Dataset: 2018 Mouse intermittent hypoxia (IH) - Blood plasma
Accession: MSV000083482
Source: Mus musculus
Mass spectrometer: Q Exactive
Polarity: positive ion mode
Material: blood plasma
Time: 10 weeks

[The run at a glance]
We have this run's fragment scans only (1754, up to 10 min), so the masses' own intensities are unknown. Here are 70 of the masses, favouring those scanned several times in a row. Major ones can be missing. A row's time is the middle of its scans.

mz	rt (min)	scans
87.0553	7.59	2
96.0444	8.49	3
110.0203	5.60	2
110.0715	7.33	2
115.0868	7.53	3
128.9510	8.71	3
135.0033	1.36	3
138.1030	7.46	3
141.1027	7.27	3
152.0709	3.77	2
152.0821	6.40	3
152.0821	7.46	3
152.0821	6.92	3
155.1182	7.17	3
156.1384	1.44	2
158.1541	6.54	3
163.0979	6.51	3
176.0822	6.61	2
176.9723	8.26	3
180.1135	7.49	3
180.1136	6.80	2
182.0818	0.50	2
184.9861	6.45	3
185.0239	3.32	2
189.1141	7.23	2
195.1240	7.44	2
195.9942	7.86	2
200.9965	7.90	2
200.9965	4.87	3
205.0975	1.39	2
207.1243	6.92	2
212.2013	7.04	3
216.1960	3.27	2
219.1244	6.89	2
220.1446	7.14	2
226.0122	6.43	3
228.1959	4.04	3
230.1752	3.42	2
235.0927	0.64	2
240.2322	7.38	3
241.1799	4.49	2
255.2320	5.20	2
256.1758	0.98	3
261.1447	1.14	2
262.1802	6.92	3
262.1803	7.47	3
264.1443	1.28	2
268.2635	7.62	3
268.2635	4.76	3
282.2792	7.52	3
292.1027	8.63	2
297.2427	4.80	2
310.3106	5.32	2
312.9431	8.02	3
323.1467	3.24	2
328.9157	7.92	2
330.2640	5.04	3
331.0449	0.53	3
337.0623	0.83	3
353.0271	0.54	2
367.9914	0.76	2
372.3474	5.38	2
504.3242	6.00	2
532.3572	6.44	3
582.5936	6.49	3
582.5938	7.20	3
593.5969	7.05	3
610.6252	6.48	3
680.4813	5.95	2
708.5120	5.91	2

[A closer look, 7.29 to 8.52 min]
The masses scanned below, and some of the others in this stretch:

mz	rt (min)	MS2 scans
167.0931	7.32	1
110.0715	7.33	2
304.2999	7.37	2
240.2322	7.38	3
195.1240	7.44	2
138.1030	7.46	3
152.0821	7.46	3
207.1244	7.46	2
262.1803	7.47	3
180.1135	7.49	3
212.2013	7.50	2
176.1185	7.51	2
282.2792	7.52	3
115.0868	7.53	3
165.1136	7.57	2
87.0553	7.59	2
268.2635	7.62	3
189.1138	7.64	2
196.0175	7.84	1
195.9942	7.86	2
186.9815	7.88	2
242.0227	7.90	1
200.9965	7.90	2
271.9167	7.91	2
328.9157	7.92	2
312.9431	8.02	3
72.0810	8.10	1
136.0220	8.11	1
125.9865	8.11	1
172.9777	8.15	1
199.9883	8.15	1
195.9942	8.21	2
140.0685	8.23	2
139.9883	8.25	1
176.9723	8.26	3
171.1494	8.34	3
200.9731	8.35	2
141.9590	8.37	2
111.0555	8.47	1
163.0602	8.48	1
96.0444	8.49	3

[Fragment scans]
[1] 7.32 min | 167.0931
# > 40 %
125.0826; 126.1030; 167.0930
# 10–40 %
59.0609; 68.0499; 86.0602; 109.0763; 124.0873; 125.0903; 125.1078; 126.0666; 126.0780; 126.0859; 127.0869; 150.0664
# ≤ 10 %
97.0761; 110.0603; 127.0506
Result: Precursor loses NH3 to 150.0664, C2H2O to 125.0826, HNCO to 124.0873. Fragments with one fitting formula: 126.0666 C5H8N3O+, 125.0826 C5H9N4+, 124.0873 C6H10N3+, 110.0603 C6H8NO+, 109.0763 C6H9N2+, 97.0761 C5H9N2+, 86.0602 C4H8NO+, 68.0499 C4H6N+, 59.0609 C2H7N2+.

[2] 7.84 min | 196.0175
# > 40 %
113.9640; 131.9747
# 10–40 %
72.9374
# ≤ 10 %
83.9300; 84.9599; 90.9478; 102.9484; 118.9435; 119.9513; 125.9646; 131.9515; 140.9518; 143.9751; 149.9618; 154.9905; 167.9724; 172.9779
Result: Likely inorganic or metal-containing ion.

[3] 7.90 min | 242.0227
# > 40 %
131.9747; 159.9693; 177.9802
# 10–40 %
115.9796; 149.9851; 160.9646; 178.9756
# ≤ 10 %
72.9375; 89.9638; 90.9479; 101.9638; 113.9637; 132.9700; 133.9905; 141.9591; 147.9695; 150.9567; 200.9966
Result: Likely inorganic or metal-containing ion.

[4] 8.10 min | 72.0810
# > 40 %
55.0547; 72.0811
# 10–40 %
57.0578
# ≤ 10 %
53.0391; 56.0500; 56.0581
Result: Tentative composition C4H10N+.
Assigned peaks: 55.0547 C4H7+ | 72.0811 precursor

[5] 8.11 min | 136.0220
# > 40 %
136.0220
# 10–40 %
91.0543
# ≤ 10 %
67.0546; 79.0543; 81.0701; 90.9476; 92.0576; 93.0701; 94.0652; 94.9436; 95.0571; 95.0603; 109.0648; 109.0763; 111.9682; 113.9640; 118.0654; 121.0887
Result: Not annotated.

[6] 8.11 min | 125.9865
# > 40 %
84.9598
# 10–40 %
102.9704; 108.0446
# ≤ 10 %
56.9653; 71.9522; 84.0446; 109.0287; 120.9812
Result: Likely calcium adduct ion: CaC3H4NO2+.

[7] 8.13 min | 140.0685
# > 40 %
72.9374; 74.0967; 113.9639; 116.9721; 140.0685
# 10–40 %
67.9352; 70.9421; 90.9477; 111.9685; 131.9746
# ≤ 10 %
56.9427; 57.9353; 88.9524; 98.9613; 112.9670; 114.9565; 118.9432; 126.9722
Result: Tentative composition C5H11NNaO2+. Another ion of the same compound would help confirm this. Much of the strong signal is not assigned to this ion.

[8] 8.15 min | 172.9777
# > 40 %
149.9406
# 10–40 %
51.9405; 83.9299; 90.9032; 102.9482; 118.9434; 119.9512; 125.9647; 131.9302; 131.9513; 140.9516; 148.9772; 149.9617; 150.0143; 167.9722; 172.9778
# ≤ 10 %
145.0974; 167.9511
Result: Likely inorganic or metal-containing ion.

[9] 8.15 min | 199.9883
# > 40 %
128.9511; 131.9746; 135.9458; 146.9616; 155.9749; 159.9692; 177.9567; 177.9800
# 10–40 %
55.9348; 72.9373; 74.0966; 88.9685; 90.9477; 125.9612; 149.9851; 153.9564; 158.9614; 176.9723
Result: Likely inorganic or metal-containing ion.

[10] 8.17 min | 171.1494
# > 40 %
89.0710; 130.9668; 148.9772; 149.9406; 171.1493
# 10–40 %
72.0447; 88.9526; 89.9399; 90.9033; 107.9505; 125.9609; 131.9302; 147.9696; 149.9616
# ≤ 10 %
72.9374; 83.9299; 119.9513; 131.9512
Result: Tentative composition C9H19N2O+. The call may need more than this one scan. Much of the strong signal is not assigned to this ion.

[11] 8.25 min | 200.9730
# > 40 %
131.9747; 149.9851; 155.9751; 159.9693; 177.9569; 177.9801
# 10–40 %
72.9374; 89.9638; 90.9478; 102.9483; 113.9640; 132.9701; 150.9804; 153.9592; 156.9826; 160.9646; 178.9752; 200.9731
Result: Likely iron adduct ion: FeC5H7NO4+.

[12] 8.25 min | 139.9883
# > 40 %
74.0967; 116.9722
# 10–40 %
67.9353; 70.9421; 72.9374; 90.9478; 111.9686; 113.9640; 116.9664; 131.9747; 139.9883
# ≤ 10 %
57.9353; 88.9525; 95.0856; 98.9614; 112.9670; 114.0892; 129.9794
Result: Likely inorganic or metal-containing ion.

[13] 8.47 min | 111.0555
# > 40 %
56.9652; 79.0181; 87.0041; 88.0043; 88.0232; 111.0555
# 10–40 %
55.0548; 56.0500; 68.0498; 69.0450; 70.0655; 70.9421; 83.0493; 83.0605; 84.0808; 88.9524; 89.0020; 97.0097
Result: Ion C5H7N2O+, likely [M+H]+ of C5H6N2O; structure open.

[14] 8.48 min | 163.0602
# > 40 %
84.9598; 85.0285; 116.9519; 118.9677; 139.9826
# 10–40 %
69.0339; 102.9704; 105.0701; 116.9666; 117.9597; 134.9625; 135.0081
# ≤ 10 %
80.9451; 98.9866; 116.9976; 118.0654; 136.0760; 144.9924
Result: Tentative composition C6H11O5+. Much of the strong signal is not assigned to this ion.

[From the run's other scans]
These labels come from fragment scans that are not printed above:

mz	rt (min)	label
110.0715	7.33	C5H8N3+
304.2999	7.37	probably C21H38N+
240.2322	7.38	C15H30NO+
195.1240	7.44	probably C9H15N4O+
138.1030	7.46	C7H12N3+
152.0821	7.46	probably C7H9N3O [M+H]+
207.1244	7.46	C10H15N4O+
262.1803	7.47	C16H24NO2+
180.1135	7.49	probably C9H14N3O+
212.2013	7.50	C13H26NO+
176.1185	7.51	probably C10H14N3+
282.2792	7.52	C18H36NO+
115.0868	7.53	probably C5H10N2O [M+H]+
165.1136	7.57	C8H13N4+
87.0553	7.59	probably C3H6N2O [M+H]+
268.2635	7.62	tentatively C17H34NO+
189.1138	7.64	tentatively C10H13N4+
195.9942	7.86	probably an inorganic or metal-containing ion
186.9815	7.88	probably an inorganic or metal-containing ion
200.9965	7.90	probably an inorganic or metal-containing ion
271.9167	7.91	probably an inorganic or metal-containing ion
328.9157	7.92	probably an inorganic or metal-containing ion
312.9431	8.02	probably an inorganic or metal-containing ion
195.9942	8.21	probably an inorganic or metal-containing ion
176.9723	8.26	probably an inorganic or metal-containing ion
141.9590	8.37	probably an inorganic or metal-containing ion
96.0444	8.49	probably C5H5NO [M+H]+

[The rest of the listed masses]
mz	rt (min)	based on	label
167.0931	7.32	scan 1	unknown
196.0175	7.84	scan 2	probably an inorganic or metal-containing ion
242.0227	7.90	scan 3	probably an inorganic or metal-containing ion
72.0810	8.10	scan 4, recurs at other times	tentatively C4H10N+ (perhaps background, or a peak's tail)
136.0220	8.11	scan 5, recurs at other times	unknown (perhaps background, or a peak's tail)
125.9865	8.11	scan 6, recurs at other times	probably a calcium adduct ion (perhaps background, or a peak's tail)
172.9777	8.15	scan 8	probably an inorganic or metal-containing ion
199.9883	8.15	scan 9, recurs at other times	probably an inorganic or metal-containing ion (perhaps background, or a peak's tail)
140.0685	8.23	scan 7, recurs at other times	tentatively C5H11NNaO2+ (the spectrum may be mixed) (perhaps background, or a peak's tail)
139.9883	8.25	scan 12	probably an inorganic or metal-containing ion
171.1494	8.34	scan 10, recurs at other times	tentatively C9H19N2O+ (the spectrum may be mixed) (perhaps background, or a peak's tail)
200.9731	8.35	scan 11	probably an iron adduct ion
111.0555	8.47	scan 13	probably C5H6N2O [M+H]+
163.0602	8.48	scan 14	tentatively C6H11O5+ (the spectrum may be mixed)